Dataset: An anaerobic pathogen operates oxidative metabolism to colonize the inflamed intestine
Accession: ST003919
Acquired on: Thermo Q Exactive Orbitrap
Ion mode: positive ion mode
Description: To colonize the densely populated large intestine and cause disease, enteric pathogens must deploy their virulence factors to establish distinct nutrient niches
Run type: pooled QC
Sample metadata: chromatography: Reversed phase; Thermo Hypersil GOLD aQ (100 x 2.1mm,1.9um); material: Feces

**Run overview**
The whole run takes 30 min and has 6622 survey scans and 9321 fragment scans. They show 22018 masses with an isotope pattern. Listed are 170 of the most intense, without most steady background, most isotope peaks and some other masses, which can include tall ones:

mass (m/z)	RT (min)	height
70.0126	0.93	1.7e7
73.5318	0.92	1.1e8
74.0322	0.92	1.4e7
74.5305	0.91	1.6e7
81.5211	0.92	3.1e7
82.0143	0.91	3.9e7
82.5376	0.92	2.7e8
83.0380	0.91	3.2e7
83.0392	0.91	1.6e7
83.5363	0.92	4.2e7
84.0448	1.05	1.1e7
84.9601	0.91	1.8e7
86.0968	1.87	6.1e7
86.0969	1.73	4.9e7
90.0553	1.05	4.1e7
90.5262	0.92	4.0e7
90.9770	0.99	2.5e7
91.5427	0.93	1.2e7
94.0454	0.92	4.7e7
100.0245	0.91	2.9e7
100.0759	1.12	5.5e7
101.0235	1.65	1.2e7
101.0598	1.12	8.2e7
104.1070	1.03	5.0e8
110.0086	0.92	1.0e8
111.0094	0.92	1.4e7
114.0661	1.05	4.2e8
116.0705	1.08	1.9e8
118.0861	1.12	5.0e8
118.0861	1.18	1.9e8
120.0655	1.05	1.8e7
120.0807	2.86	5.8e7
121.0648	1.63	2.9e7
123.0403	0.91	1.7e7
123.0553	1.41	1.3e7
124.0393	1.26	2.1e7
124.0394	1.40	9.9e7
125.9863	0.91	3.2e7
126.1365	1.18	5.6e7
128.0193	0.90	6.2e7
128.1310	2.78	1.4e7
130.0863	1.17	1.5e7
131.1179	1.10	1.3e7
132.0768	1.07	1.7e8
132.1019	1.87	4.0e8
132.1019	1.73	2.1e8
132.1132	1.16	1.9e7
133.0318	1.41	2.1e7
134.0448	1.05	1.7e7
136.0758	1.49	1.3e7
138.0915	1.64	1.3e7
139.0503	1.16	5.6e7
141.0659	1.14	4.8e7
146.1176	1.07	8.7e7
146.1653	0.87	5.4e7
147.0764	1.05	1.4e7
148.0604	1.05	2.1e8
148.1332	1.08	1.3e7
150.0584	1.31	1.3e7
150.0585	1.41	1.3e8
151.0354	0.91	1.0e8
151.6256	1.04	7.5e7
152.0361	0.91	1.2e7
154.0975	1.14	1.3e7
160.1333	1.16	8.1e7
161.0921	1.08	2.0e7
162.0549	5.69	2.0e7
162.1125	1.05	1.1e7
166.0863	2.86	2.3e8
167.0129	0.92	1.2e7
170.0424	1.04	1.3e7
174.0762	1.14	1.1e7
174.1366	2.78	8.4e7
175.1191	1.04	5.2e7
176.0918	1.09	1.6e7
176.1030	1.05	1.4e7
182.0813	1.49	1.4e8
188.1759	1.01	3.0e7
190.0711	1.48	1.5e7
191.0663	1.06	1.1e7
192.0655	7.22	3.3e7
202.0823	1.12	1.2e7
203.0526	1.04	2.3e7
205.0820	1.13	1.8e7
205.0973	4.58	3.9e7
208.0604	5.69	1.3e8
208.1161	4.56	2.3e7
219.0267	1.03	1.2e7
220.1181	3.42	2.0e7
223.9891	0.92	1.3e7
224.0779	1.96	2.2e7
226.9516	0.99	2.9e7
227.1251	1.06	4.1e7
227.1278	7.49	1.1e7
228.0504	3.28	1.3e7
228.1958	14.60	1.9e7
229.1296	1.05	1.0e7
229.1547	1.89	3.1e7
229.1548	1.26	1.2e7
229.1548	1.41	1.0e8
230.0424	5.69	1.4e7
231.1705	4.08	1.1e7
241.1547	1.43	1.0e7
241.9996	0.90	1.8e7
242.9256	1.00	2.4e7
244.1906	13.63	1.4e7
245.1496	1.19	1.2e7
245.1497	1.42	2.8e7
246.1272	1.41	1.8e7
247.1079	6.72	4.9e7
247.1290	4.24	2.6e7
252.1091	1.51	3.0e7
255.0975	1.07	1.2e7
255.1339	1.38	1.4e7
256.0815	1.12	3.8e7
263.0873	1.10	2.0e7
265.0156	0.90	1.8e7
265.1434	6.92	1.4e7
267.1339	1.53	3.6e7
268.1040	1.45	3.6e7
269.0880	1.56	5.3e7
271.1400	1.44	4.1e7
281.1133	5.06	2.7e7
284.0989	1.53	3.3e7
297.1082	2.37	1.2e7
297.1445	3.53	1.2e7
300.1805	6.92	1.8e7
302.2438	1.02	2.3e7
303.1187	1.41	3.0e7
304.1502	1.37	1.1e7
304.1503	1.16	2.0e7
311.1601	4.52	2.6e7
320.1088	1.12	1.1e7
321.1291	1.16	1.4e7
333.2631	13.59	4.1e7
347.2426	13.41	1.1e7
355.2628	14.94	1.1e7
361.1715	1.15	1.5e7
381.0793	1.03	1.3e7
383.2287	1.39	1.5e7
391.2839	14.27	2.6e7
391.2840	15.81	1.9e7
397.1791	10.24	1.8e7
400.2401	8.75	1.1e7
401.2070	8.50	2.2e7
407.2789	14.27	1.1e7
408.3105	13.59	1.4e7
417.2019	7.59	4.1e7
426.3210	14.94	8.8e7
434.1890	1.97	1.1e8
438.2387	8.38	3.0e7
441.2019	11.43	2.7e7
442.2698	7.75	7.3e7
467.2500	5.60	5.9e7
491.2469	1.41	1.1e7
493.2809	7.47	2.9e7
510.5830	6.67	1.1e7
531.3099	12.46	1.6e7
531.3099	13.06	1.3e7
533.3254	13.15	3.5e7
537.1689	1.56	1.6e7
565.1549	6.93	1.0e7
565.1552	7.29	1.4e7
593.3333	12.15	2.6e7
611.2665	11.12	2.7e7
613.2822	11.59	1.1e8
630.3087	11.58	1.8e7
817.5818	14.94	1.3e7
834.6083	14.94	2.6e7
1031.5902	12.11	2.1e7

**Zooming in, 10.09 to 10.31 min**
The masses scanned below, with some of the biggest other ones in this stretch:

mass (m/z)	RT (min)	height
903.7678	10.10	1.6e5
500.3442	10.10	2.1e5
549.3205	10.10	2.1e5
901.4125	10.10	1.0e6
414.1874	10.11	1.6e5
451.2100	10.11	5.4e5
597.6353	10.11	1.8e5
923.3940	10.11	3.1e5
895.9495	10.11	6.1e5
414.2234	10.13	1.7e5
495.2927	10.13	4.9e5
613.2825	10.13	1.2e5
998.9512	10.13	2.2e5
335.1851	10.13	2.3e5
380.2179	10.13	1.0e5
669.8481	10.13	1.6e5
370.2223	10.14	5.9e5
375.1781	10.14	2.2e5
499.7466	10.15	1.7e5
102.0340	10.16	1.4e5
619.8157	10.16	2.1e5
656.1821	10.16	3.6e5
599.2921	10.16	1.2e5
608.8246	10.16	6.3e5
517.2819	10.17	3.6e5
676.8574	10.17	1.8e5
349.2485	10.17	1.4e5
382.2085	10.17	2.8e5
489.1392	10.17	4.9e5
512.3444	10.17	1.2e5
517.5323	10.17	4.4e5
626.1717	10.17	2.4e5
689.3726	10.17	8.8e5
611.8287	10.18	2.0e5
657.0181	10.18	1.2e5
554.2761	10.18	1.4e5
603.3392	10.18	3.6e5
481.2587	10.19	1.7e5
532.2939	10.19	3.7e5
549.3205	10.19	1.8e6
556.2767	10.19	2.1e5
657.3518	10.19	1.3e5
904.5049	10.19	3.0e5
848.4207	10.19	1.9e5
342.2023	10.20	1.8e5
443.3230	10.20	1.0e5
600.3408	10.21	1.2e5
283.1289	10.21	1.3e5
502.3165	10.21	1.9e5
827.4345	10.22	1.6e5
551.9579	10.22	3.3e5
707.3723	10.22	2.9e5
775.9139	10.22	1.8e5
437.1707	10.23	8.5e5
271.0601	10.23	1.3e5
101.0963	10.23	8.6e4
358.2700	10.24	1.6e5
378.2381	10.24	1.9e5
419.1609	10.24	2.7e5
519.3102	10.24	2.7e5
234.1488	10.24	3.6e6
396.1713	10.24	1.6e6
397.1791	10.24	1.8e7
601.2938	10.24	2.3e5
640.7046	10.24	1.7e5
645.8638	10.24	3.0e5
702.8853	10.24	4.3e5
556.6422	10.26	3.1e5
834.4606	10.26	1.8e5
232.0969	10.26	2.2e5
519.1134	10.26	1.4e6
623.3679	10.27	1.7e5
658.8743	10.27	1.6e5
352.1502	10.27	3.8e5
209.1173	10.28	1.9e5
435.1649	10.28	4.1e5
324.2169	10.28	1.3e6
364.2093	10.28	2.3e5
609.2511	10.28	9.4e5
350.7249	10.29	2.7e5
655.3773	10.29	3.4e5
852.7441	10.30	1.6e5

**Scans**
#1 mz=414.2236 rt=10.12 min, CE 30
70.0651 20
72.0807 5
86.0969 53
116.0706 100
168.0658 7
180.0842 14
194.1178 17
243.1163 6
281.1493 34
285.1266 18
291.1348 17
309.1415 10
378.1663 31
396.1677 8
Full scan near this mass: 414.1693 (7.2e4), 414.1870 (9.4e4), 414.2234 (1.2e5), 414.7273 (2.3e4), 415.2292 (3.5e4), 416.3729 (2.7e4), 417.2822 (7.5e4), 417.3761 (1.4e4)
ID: Low-mass fragments fit 168.0658 C8H10NO3+, 116.0706 C5H10NO2+, 86.0969 C5H12N+, 72.0807 C4H10N+, 70.0651 C4H8N+. Often a marker: 86.0969 (leucine or isoleucine immonium), 70.0651 (proline immonium); isomers are possible. The spectrum may be mixed.

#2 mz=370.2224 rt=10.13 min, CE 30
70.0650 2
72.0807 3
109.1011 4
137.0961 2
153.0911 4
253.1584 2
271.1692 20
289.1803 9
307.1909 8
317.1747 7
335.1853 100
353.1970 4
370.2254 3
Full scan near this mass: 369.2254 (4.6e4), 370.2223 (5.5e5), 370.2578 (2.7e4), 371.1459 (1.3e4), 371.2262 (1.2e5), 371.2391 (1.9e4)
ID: Ion formula probably C19H32NO6+.
Peak formulas, by exact mass:
  370.2254 precursor
  335.1853 C19H27O5+ (loss of H2O + NH3)
  317.1747 C19H25O4+ (loss of 2 H2O + NH3)
  307.1909 C18H27O4+ (loss of CH5NO2)
  289.1803 C18H25O3+
  271.1692 C18H23O2+

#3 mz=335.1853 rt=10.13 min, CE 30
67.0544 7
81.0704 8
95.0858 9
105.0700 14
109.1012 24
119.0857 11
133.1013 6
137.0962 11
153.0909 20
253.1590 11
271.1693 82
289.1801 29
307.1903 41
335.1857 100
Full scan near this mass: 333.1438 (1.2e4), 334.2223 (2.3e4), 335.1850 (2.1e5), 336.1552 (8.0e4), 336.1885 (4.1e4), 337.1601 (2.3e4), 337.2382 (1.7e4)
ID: Appears at about the same time as scan 2, and together they fit one molecule, C19H28O6, as [M+NH4]+ there and [M+H-H2O]+ here. The ion is then C19H27O5+.
Peak formulas, by exact mass:
  335.1857 precursor
  307.1903 C18H27O4+ (loss of CO)
  289.1801 C18H25O3+ (loss of CH2O2)
  271.1693 C18H23O2+ (loss of CH2O2 + H2O)
  253.1590 C18H21O+
  153.0909 C9H13O2+
  137.0962 C9H13O+
  133.1013 C10H13+
  119.0857 C9H11+
  109.1012 C8H13+
  105.0700 C8H9+
  95.0858 C7H11+
  81.0704 C6H9+
  67.0544 C5H7+

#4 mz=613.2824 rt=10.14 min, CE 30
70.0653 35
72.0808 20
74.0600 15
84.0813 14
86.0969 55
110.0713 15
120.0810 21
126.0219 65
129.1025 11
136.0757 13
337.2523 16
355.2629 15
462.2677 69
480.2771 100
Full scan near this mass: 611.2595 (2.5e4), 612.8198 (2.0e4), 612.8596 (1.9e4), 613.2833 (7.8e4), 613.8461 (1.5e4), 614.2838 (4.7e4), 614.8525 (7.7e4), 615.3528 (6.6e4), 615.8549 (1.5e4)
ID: C26H49N2O10S2+; most likely C26H45NO10S2 as [M+NH4]+. No structure assigned. Class: Steroids and steroid derivatives.
Peak formulas, by exact mass:
  355.2629 C24H35O2+
  136.0757 C8H10NO+
  129.1025 C6H13N2O+
  126.0219 C2H8NO3S+
  120.0810 C8H10N+
  86.0969 C5H12N+
  84.0813 C5H10N+
  74.0600 C3H8NO+
  72.0808 C4H10N+
  70.0653 C4H8N+
Structure candidates for C26H45NO10S2 [M+NH4]+, most likely first:
  3-Sulfocholyltaurine, CC(CCC(=O)NCCS(=O)(=O)O)C1CCC2C3C(O)CC4CC(OS(=O)(=O)O)CCC4(C)C3CC(O)C12C (4%)
  CC(CCC(=O)NCCS(=O)(=O)O)C1CCC2C3C(OS(=O)(=O)O)C(O)C4CC(O)CCC4(C)C3CCC12C (4%)
  CC(CCC(=O)NCCS(=O)(=O)O)C1CCC2C3C(OS(=O)(=O)O)CC4CC(O)CCC4(C)C3CC(O)C12C (4%)
  none of these (88%)

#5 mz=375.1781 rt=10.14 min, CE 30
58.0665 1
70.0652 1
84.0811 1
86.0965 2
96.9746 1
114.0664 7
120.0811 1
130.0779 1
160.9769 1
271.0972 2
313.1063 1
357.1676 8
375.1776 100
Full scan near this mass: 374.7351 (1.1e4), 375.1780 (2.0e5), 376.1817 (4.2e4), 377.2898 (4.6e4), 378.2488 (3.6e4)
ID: Appears at about the same time as scan 2, and together they fit one molecule, C19H28O6, as [M+NH4]+ there and [M+Na]+ here. Without that clue: Precursor loses H2O to 357.1676. Low-mass fragments fit 120.0811 C8H10N+, 114.0664 C4H8N3O+, 86.0965 C5H12N+, 84.0811 C5H10N+, 70.0652 C4H8N+. Often a marker: 86.0965 (leucine or isoleucine immonium), 84.0811 (lysine or pipecolate immonium); isomers are possible.

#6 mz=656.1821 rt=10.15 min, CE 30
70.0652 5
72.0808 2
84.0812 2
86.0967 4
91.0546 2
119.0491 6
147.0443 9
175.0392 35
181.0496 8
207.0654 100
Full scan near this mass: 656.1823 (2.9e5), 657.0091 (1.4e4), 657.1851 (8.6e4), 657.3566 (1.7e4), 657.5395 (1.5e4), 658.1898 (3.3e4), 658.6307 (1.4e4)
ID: C28H34NO17+; most likely C28H30O17 as [M+NH4]+. No structure assigned. Class: Organooxygen compounds.
Peak formulas, by exact mass:
  207.0654 C11H11O4+
  181.0496 C9H9O4+
  175.0392 C10H7O3+
  147.0443 C9H7O2+
  119.0491 C8H7O+

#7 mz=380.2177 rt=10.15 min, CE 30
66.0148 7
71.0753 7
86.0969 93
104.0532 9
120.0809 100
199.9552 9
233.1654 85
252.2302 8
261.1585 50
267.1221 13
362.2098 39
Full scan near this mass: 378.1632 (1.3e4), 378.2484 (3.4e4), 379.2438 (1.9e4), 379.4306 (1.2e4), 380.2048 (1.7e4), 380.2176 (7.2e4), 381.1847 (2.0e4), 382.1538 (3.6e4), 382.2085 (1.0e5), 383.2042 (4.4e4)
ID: C19H30N3O5+; most likely C19H29N3O5 as [M+H]+. No structure assigned.
Peak formulas, by exact mass:
  267.1221 C14H19O5+
  233.1654 C14H21N2O+
  120.0809 C8H10N+
  86.0969 C5H12N+
Structure candidates for C19H29N3O5 [M+H]+, most likely first:
  Ile-Phe-Thr, CCC(C)C(N)C(=O)NC(Cc1ccccc1)C(=O)NC(C(=O)O)C(C)O (22%)
  Leu-Phe-Thr, CC(C)CC(N)C(=O)NC(Cc1ccccc1)C(=O)NC(C(=O)O)C(C)O (19%)
  none of these (59%)

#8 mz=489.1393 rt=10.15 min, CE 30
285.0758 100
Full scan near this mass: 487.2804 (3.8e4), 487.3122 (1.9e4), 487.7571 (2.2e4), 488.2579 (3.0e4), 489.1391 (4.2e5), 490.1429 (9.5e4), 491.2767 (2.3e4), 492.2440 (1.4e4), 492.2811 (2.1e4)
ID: Ion formula probably C24H25O11+.
Peak formulas, by exact mass:
  285.0758 C16H13O5+
Structure candidates for C24H24O11 [M+H]+, most likely first:
  Acetylglycitin, COc1cc2c(=O)c(-c3ccc(O)cc3)coc2cc1OC1OC(COC(C)=O)C(O)C(O)C1O (8%)
  COc1ccc(-c2cc(=O)c3c(O)cc(OC4OC(COC(C)=O)C(O)C(O)C4O)cc3o2)cc1 (4%)
  COc1ccc(-c2cc(=O)c3c(O)cc(OC4OC(CO)C(O)C(O)C4OC(C)=O)cc3o2)cc1 (4%)
  none of these (84%)

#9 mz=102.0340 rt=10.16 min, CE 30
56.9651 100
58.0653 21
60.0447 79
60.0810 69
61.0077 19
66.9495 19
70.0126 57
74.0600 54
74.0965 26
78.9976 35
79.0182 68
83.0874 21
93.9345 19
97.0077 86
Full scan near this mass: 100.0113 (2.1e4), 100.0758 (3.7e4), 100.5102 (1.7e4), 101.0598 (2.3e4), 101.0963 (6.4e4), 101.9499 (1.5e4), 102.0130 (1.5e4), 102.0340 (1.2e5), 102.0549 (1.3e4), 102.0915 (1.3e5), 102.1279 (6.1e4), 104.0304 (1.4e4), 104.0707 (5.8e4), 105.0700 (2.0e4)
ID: No annotation. The spectrum may be mixed.

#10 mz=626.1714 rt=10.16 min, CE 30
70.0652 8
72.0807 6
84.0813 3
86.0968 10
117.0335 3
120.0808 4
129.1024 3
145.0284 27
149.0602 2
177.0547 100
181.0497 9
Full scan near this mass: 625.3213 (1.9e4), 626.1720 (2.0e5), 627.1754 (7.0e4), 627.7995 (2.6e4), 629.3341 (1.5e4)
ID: Composition C27H32NO16+; not identified further.
Peak formulas, by exact mass:
  181.0497 C9H9O4+
  177.0547 C10H9O3+
  145.0284 C9H5O2+

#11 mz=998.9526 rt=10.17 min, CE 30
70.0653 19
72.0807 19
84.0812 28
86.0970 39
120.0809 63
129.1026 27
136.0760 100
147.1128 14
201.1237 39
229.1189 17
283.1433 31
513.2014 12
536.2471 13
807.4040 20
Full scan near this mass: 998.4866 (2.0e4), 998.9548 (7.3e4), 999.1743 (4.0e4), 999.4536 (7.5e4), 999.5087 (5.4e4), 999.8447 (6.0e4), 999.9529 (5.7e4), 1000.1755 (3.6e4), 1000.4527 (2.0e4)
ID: Low-mass fragments fit 147.1128 C6H15N2O2+, 136.0760 C8H10NO+, 129.1026 C6H13N2O+, 120.0809 C8H10N+, 86.0970 C5H12N+, 84.0812 C5H10N+, 72.0807 C4H10N+, 70.0653 C4H8N+. Often a marker: 136.0760 (tyrosine immonium), 120.0809 (phenylalanine immonium), 86.0970 (leucine or isoleucine immonium); isomers are possible. The spectrum may be mixed.

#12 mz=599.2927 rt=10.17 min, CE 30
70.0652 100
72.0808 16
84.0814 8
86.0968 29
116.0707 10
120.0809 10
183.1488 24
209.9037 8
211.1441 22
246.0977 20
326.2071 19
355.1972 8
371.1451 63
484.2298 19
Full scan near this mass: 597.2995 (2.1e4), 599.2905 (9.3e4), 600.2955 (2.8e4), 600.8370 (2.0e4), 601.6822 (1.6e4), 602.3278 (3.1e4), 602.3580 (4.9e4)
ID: C27H43N4O11+; most likely C27H42N4O11 as [M+H]+. No structure assigned.
Peak formulas, by exact mass:
  484.2298 C22H34N3O9+
  371.1451 C16H23N2O8+
  326.2071 C16H28N3O4+
  246.0977 C10H16NO6+
  211.1441 C11H19N2O2+
  183.1488 C10H19N2O+
  120.0809 C8H10N+
  116.0707 C5H10NO2+
  86.0968 C5H12N+
  84.0814 C5H10N+
  72.0808 C4H10N+
  70.0652 C4H8N+

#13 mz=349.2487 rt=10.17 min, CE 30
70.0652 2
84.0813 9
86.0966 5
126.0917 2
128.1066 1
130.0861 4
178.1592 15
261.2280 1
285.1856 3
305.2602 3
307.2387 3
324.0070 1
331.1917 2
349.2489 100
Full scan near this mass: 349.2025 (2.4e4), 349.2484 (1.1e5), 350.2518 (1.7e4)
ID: Ion formula probably C20H33N2O3+.
Peak formulas, by exact mass:
  349.2489 precursor
  307.2387 C18H31N2O2+ (loss of C2H2O)
  285.1856 C19H25O2+
  178.1592 C12H20N+
  130.0861 C6H12NO2+
  128.1066 C7H14NO+
  126.0917 C7H12NO+
  86.0966 C5H12N+
  84.0813 C5H10N+
  70.0652 C4H8N+

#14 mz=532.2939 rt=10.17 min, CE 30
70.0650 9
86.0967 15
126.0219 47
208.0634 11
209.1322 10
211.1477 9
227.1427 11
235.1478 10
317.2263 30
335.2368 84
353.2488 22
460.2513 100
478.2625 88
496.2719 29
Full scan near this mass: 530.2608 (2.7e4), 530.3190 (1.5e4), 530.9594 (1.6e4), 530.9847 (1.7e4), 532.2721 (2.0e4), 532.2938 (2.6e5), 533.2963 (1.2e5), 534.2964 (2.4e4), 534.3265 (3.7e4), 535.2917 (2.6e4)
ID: C26H46NO8S+; most likely C26H45NO8S as [M+H]+. No structure assigned.
Peak formulas, by exact mass:
  496.2719 C26H42NO6S+ (loss of 2 H2O)
  478.2625 C26H40NO5S+ (loss of 3 H2O)
  460.2513 C26H38NO4S+
  353.2488 C24H33O2+
  335.2368 C24H31O+
  317.2263 C24H29+
  235.1478 C18H19+
  227.1427 C16H19O+
  211.1477 C16H19+
  209.1322 C16H17+
  208.0634 C7H14NO4S+
  126.0219 C2H8NO3S+
  86.0967 C5H12N+
  70.0650 C4H8N+
Structure candidates for C26H45NO8S [M+H]+, most likely first:
  CC(CCC(=O)NCCS(=O)(=O)O)C1CCC2C3C(O)CC4C(O)C(O)CCC4(C)C3CC(O)C12C (9%)
  CC(CCC(=O)NCCS(=O)(=O)O)C1CCC2(O)C3C(O)CC4CC(O)CC(O)C4(C)C3CCC12C (5%)
  CC(CC(O)C(=O)NCCS(=O)(=O)O)C1CC(O)C2C3C(O)CC4CC(O)CCC4(C)C3CCC12C (5%)
  CC(CCC(=O)NCCS(=O)(=O)O)C1CCC2C3C(O)C(O)C4CC(O)CCC4(C)C3CC(O)C12C (in silico) (3%)
  none of these (78%)

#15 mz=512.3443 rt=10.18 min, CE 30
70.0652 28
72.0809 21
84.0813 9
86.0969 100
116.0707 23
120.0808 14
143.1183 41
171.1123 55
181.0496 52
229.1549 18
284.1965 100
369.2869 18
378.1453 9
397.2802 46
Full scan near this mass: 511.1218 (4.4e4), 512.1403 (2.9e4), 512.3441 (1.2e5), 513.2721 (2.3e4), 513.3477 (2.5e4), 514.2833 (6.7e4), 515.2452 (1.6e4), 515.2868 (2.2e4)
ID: C25H46N5O6+; most likely C25H45N5O6 as [M+H]+. No structure assigned.
Peak formulas, by exact mass:
  397.2802 C20H37N4O4+
  369.2869 C19H37N4O3+
  284.1965 C14H26N3O3+
  229.1549 C11H21N2O3+
  181.0496 C9H9O4+
  171.1123 C8H15N2O2+
  143.1183 C7H15N2O+
  120.0808 C8H10N+
  116.0707 C5H10NO2+
  86.0969 C5H12N+
  84.0813 C5H10N+
  72.0809 C4H10N+
  70.0652 C4H8N+

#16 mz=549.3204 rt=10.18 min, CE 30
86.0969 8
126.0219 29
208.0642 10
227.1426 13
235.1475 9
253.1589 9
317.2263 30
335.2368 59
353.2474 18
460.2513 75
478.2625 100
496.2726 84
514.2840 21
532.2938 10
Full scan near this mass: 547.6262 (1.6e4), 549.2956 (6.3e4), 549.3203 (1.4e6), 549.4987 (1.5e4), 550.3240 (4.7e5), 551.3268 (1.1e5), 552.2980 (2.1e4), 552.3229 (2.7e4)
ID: Comes out with scan 14, and together they fit one molecule, C26H45NO8S, as [M+H]+ there and [M+NH4]+ here. That would make the ion C26H49N2O8S+.
Peak formulas, by exact mass:
  532.2938 C26H46NO8S+ (loss of NH3)
  514.2840 C26H44NO7S+ (loss of H2O + NH3)
  496.2726 C26H42NO6S+ (loss of 2 H2O + NH3)
  478.2625 C26H40NO5S+
  460.2513 C26H38NO4S+
  317.2263 C16H33N2O2S+
  227.1426 C16H19O+
  208.0642 C7H14NO4S+
  126.0219 C2H8NO3S+
  86.0969 C5H12N+
Structure candidates for C26H45NO8S [M+NH4]+, most likely first:
  CC(CCC(=O)NCCS(=O)(=O)O)C1CCC2C3C(O)CC4C(O)C(O)CCC4(C)C3CC(O)C12C (10%)
  CC(CCC(=O)NCCS(=O)(=O)O)C1CCC2(O)C3C(O)CC4CC(O)CC(O)C4(C)C3CCC12C (5%)
  CC(CCC(=O)NCCS(=O)(=O)O)C1CCC2C3C(O)C(O)C4CC(O)CCC4(C)C3CC(O)C12C (in silico) (3%)
  none of these (82%)

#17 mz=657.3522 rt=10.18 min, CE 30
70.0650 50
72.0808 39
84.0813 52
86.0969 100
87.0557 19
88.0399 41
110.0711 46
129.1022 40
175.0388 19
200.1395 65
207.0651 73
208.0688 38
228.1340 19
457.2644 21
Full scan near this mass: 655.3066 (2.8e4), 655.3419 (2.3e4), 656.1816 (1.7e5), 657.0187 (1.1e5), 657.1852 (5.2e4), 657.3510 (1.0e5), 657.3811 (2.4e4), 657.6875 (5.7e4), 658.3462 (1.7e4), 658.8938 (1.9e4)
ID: Low-mass fragments fit 129.1022 C6H13N2O+, 110.0711 C5H8N3+, 88.0399 C3H6NO2+, 87.0557 C3H7N2O+, 86.0969 C5H12N+, 84.0813 C5H10N+, 72.0808 C4H10N+, 70.0650 C4H8N+. Often a marker: 110.0711 (histidine immonium), 86.0969 (leucine or isoleucine immonium), 84.0813 (lysine or pipecolate immonium); isomers are possible. The spectrum may be mixed.

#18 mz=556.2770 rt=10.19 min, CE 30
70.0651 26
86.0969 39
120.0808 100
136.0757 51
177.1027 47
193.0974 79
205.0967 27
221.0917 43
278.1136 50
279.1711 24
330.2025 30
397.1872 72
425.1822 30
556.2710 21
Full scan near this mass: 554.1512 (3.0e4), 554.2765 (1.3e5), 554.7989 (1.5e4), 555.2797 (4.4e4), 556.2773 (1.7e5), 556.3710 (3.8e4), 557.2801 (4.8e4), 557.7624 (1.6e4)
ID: Tentative: Leu-enkephalin (C28H37N5O7, [M+H]+), CC(C)CC(NC(=O)C(Cc1ccccc1)NC(=O)CNC(=O)CNC(=O)C(N)Cc1ccc(O)cc1)C(=O)O, or a close isomer. Compound class: Organic acids and derivatives / Carboxylic acids and derivatives.
Peak formulas, by exact mass:
  556.2710 precursor
  425.1822 C22H25N4O5+
  397.1872 C21H25N4O4+
  279.1711 C15H23N2O3+
  278.1136 C13H16N3O4+
  221.0917 C11H13N2O3+
  205.0967 C11H13N2O2+
  177.1027 C10H13N2O+
  136.0757 C8H10NO+
  120.0808 C8H10N+
  86.0969 C5H12N+

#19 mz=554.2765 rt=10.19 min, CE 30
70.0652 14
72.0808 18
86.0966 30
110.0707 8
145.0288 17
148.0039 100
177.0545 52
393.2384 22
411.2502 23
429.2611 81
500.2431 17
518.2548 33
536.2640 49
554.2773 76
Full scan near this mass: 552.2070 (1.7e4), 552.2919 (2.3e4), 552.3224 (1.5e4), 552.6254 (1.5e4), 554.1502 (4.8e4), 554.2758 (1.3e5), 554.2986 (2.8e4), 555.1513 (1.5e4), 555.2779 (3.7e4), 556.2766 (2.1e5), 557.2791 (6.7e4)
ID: Comes out with scan 14, and together they fit one molecule, C26H45NO8S, as [M+H]+ there and [M+Na]+ here. So this ion is probably C26H45NNaO8S+.
Peak formulas, by exact mass:
  554.2773 precursor
  536.2640 C26H43NNaO7S+ (loss of H2O)
  429.2611 C24H38NaO5+
  177.0545 C10H9O3+
  86.0966 C5H12N+
  72.0808 C4H10N+
  70.0652 C4H8N+
Structure candidates for C26H45NO8S [M+Na]+, most likely first:
  CC(CCC(=O)NCCS(=O)(=O)O)C1CCC2C3C(O)C(O)C4CC(O)CCC4(C)C3CC(O)C12C (in silico) (8%)
  CC(CCC(=O)NCCS(=O)(=O)O)C1CCC2C3C(O)CC4C(O)C(O)CCC4(C)C3CC(O)C12C (4%)
  none of these (88%)

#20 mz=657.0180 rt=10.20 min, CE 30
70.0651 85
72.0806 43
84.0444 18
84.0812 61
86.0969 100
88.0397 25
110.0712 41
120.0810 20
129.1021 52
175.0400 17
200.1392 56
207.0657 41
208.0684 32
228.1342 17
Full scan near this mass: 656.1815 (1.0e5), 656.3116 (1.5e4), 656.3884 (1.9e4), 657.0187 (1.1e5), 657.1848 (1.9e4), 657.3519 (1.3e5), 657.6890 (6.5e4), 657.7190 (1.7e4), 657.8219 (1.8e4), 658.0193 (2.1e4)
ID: Low-mass fragments fit 129.1021 C6H13N2O+, 120.0810 C8H10N+, 110.0712 C5H8N3+, 88.0397 C3H6NO2+, 86.0969 C5H12N+, 84.0812 C5H10N+, 84.0444 C4H6NO+, 72.0806 C4H10N+, 70.0651 C4H8N+. Often a marker: 120.0810 (phenylalanine immonium), 110.0712 (histidine immonium), 86.0969 (leucine or isoleucine immonium); isomers are possible. The spectrum may be mixed.

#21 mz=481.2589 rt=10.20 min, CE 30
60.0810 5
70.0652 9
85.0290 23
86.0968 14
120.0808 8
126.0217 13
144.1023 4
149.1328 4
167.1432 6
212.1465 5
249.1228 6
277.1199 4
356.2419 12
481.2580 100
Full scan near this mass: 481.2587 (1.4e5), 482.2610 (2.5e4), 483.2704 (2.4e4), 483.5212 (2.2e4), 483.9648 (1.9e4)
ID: Low-mass fragments fit 167.1432 C11H19O+, 149.1328 C11H17+, 144.1023 C7H14NO2+, 120.0808 C8H10N+, 86.0968 C5H12N+, 85.0290 C4H5O2+, 70.0652 C4H8N+, 60.0810 C3H10N+. Often a marker: 120.0808 (phenylalanine immonium), 86.0968 (leucine or isoleucine immonium), 85.0290 (the acylcarnitine marker); isomers are possible.

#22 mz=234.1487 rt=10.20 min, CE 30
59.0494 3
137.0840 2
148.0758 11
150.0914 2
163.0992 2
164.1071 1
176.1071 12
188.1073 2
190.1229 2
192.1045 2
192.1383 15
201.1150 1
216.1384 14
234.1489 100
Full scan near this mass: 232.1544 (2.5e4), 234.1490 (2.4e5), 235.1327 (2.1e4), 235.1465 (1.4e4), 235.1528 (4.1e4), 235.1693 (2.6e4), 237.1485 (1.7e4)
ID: Composition C14H20NO2+; not identified further.
Peak formulas, by exact mass:
  234.1489 precursor
  216.1384 C14H18NO+ (loss of H2O)
  192.1383 C12H18NO+ (loss of C2H2O)
  190.1229 C12H16NO+ (loss of C2H4O)
  188.1073 C12H14NO+ (loss of C2H6O)
  176.1071 C11H14NO+ (loss of C3H6O)
  164.1071 C10H14NO+ (loss of C4H6O)
  163.0992 C10H13NO+•
  150.0914 C9H12NO+ (loss of C5H8O)
  148.0758 C9H10NO+ (loss of C5H10O)
  137.0840 C8H11NO+•
  59.0494 C3H7O+

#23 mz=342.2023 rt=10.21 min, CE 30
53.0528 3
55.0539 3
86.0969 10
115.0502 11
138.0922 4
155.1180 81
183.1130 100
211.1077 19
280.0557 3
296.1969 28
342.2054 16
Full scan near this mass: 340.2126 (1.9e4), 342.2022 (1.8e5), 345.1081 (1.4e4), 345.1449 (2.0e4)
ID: Composition C16H28N3O5+; not identified further.
Peak formulas, by exact mass:
  342.2054 precursor
  296.1969 C15H26N3O3+ (loss of CH2O2)
  211.1077 C10H15N2O3+
  183.1130 C9H15N2O2+
  155.1180 C8H15N2O+
  115.0502 C4H7N2O2+
  86.0969 C5H12N+

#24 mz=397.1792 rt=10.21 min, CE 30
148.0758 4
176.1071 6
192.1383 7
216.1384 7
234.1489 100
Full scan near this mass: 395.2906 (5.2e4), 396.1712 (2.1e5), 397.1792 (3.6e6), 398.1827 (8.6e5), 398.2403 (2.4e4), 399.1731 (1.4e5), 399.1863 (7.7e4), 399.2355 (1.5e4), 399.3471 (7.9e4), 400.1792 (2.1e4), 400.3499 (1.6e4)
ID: C19H29N2O5S+; most likely C19H28N2O5S as [M+H]+. No structure assigned.
Peak formulas, by exact mass:
  234.1489 C14H20NO2+
  216.1384 C14H18NO+
  192.1383 C12H18NO+
  176.1071 C11H14NO+

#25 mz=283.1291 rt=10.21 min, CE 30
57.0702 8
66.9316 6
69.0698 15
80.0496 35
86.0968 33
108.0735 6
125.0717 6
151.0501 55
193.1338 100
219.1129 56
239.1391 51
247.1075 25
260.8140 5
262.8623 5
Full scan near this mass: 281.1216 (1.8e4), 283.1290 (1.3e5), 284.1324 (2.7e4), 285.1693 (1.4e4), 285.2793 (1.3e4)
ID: C13H19N2O5+; most likely C13H18N2O5 as [M+H]+. No structure assigned. Class: Carboxylic acids and derivatives.
Peak formulas, by exact mass:
  247.1075 C13H15N2O3+ (loss of 2 H2O)
  239.1391 C12H19N2O3+ (loss of CO2)
  219.1129 C12H15N2O2+ (loss of CH2O2 + H2O)
  193.1338 C11H17N2O+ (loss of C2H2O4)
  151.0501 C7H7N2O2+
  125.0717 C6H9N2O+
  86.0968 C5H12N+
  80.0496 C5H6N+
  69.0698 C5H9+
  57.0702 C4H9+
Structure candidates for C13H18N2O5 [M+H]+, most likely first:
  CCC(C)C(NC(=O)Cn1cccc1C(=O)O)C(=O)O (in silico) (13%)
  none of these (87%)

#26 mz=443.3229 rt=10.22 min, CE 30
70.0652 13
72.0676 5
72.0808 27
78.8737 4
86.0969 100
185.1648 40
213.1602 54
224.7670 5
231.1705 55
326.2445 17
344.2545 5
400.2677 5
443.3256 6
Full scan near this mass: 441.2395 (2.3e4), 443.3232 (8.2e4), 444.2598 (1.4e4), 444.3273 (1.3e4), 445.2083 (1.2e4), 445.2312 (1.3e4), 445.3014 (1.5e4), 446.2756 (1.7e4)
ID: C22H43N4O5+; most likely C22H42N4O5 as [M+H]+. No structure assigned. Class: Polypeptides.
Peak formulas, by exact mass:
  443.3256 precursor
  344.2545 C17H34N3O4+ (loss of C5H9NO)
  326.2445 C17H32N3O3+
  231.1705 C11H23N2O3+
  213.1602 C11H21N2O2+
  185.1648 C10H21N2O+
  86.0969 C5H12N+
  72.0808 C4H10N+
  70.0652 C4H8N+
Structure candidates for C22H42N4O5 [M+H]+, most likely first:
  CC(C)CC(NC(=O)C(NC(=O)C(CC(C)C)NC(=O)C(N)C(C)C)C(C)C)C(=O)O (11%)
  none of these (89%)

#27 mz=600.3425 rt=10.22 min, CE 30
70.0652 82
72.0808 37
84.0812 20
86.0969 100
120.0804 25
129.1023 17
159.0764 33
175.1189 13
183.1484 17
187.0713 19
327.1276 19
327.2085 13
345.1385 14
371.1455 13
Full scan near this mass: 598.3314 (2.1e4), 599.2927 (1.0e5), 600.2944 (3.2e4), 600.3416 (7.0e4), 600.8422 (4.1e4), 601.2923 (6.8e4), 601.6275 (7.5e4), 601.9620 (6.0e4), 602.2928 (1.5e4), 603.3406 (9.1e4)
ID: Low-mass fragments fit 159.0764 C6H11N2O3+, 129.1023 C6H13N2O+, 120.0804 C8H10N+, 86.0969 C5H12N+, 84.0812 C5H10N+, 72.0808 C4H10N+, 70.0652 C4H8N+. Often a marker: 120.0804 (phenylalanine immonium), 86.0969 (leucine or isoleucine immonium), 84.0812 (lysine or pipecolate immonium); isomers are possible. The spectrum may be mixed.

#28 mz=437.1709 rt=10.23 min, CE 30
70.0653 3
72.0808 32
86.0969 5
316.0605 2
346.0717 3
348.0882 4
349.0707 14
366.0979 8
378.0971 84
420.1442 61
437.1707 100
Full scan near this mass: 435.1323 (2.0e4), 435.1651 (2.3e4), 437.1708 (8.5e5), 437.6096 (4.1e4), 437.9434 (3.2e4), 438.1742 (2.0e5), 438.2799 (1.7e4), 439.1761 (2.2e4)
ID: C24H25N2O6+; most likely C24H24N2O6 as [M+H]+. No structure assigned. This scan alone may not settle the call.
Peak formulas, by exact mass:
  437.1707 precursor
  420.1442 C24H22NO6+ (loss of NH3)
  378.0971 C21H16NO6+ (loss of C3H9N)
  366.0979 C20H16NO6+ (loss of C4H9N)
  349.0707 C20H13O6+ (loss of C4H12N2)
  86.0969 C5H12N+
  72.0808 C4H10N+

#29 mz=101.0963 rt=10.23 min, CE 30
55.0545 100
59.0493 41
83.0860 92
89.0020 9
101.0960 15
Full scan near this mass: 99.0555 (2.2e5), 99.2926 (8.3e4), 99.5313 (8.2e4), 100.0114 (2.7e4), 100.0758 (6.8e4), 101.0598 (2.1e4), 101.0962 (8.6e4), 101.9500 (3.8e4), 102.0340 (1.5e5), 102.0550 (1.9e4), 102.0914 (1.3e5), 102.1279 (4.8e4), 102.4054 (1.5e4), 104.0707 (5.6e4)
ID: C6H13O+; most likely C6H12O as [M+H]+. No structure assigned.
Peak formulas, by exact mass:
  101.0960 precursor
  83.0860 C6H11+ (loss of H2O)
  59.0493 C3H7O+ (loss of C3H6)
  55.0545 C4H7+ (loss of C2H6O)

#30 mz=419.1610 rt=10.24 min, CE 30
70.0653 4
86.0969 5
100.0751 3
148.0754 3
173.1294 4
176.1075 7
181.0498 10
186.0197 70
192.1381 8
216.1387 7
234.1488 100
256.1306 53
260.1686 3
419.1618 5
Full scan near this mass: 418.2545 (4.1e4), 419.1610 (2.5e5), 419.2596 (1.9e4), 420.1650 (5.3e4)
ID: Elutes with scan 24, and the two masses fit one molecule, C19H28N2O5S, as [M+H]+ there and [M+Na]+ here. The ion is then C19H28N2NaO5S+.
Peak formulas, by exact mass:
  419.1618 precursor
  256.1306 C14H19NNaO2+
  234.1488 C14H20NO2+
  216.1387 C14H18NO+
  192.1381 C12H18NO+
  186.0197 C5H9NNaO3S+
  181.0498 C9H9O4+
  176.1075 C11H14NO+
  86.0969 C5H12N+

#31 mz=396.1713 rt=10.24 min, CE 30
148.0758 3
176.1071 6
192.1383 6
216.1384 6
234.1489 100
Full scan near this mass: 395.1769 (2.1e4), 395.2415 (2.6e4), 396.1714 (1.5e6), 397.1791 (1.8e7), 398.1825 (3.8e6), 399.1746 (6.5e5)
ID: Tentative formulas, best first: C25H22N3O2+, score 0.28.

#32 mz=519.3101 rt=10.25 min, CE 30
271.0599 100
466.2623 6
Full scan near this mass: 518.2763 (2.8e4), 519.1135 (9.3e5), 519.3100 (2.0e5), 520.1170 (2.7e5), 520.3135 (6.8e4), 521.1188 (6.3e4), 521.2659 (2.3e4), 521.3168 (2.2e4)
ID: C25H47N2O7S+; most likely C25H43NO7S as [M+NH4]+. No structure assigned. Class: Steroids and steroid derivatives. This scan alone may not settle the call. The spectrum may be mixed.
Peak formulas, by exact mass:
  466.2623 C25H40NO5S+ (loss of 2 H2O + NH3)
Structure candidates for C25H43NO7S [M+NH4]+, most likely first:
  CC(CC(=O)NCCS(=O)(=O)O)C1CCC2C3C(O)C(O)C4CC(O)CCC4(C)C3CCC12C (in silico) (12%)
  CC(CC(=O)NCCS(=O)(=O)O)C1CCC2C3C(O)CC4CC(O)CCC4(C)C3CC(O)C12C (4%)
  none of these (84%)

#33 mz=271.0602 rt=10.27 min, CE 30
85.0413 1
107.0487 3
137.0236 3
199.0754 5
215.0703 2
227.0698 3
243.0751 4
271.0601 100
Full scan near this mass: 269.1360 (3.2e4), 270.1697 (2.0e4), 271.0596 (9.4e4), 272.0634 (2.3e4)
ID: Composition C15H11O5+; not identified further.
Peak formulas, by exact mass:
  271.0601 precursor
  227.0698 C14H11O3+ (loss of CO2)
  215.0703 C13H11O3+ (loss of C2O2)
  199.0754 C13H11O2+ (loss of C2O3)
  137.0236 C7H5O3+
  107.0487 C7H7O+

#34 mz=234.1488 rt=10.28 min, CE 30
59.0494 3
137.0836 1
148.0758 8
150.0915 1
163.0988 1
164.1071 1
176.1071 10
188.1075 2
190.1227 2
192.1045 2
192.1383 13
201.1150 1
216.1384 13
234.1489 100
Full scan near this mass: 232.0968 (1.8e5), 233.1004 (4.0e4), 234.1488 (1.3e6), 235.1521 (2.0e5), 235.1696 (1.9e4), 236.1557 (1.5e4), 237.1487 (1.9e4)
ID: Appears at about the same time as scan 24, which has this ion among its fragments, so it may be a piece broken off in the ion source. Going by this scan only: Composition C14H20NO2+; not identified further.
Peak formulas, by exact mass:
  234.1489 precursor
  216.1384 C14H18NO+ (loss of H2O)
  192.1383 C12H18NO+ (loss of C2H2O)
  190.1227 C12H16NO+ (loss of C2H4O)
  188.1075 C12H14NO+ (loss of C2H6O)
  176.1071 C11H14NO+ (loss of C3H6O)
  164.1071 C10H14NO+ (loss of C4H6O)
  150.0915 C9H12NO+ (loss of C5H8O)
  148.0758 C9H10NO+ (loss of C5H10O)
  59.0494 C3H7O+

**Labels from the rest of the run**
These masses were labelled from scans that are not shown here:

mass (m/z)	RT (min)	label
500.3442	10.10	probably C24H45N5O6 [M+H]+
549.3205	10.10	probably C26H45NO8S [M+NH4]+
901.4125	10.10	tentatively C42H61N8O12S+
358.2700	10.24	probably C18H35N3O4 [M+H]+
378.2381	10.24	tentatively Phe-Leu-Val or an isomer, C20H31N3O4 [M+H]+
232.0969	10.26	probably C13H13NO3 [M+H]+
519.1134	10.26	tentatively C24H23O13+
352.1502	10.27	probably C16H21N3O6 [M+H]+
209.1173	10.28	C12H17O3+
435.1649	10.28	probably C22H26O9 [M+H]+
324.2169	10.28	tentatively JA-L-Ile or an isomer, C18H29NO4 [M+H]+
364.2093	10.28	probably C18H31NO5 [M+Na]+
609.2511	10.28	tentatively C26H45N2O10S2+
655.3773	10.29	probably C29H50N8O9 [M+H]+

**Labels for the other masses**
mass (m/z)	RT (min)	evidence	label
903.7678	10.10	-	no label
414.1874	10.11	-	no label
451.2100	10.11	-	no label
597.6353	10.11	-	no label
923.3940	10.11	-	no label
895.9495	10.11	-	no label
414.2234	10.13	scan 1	no label
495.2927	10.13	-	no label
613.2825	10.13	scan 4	probably C26H45NO10S2 [M+NH4]+
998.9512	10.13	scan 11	no label
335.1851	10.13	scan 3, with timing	probably [M+H-H2O]+ of the molecule that gives 370.2223 (tentatively C19H28O6)
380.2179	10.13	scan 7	probably C19H29N3O5 [M+H]+
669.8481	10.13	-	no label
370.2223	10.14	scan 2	tentatively C19H32NO6+, which with 375.1781 and 335.1851 fits [M+NH4]+ of C19H28O6
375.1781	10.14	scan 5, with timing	probably [M+Na]+ of the molecule that gives 370.2223 (tentatively C19H28O6)
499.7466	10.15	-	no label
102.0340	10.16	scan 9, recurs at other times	no label (perhaps background, or a peak's tail)
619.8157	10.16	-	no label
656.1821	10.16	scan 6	probably C28H30O17 [M+NH4]+
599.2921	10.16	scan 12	probably C27H42N4O11 [M+H]+
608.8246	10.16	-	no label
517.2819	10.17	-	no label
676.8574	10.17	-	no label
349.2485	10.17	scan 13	tentatively C20H33N2O3+
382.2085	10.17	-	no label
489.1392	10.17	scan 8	tentatively C24H25O11+
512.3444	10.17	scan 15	probably C25H45N5O6 [M+H]+
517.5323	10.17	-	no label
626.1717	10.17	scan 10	C27H32NO16+
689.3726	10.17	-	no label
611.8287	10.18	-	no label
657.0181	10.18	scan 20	no label
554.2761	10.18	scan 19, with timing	probably [M+Na]+ of the molecule that gives 549.3205 (C26H45NO8S)
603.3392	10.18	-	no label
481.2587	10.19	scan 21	no label
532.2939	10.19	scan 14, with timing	probably [M+H]+ of the molecule that gives 549.3205 (C26H45NO8S)
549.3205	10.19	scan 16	probably C26H45NO8S [M+NH4]+
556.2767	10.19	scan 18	tentatively Leu-enkephalin or an isomer, C28H37N5O7 [M+H]+, often an added standard
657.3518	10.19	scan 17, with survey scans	probably an isotope peak of 657.0181
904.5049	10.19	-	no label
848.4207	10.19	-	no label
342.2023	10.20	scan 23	C16H28N3O5+
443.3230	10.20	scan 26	probably C22H42N4O5 [M+H]+
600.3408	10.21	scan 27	no label
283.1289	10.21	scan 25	probably C13H18N2O5 [M+H]+
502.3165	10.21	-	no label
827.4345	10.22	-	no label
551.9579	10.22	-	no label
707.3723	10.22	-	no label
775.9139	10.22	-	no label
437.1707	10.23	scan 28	probably C24H24N2O6 [M+H]+
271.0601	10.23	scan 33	C15H11O5+
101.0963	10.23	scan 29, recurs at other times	probably C6H12O [M+H]+ (perhaps background, or a peak's tail)
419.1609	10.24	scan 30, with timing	probably [M+Na]+ of the molecule that gives 397.1791 (C19H28N2O5S)
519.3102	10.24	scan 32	probably C25H43NO7S [M+NH4]+ (the spectrum may be mixed)
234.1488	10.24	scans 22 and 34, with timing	C14H20NO2+, probably an in-source fragment of the molecule that gives 397.1791 (C19H28N2O5S)
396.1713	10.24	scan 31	no label
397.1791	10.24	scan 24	probably C19H28N2O5S [M+H]+
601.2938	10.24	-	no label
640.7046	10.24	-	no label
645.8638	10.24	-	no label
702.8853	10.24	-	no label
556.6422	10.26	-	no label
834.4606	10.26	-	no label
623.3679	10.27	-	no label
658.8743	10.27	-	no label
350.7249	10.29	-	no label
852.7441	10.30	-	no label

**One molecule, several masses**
- At 10.14 min, 3 masses probably come from one molecule, C19H28O6: 370.2223 [M+NH4]+, 375.1781 [M+Na]+ and 335.1851 [M+H-H2O]+.
- At 10.19 min, 3 masses probably come from one molecule, C26H45NO8S: 549.3205 [M+NH4]+, 532.2939 [M+H]+ and 554.2761 [M+Na]+.
- At 10.24 min, 3 masses probably come from one molecule, C19H28N2O5S: 397.1791 [M+H]+, 419.1609 [M+Na]+ and 234.1488 fragment.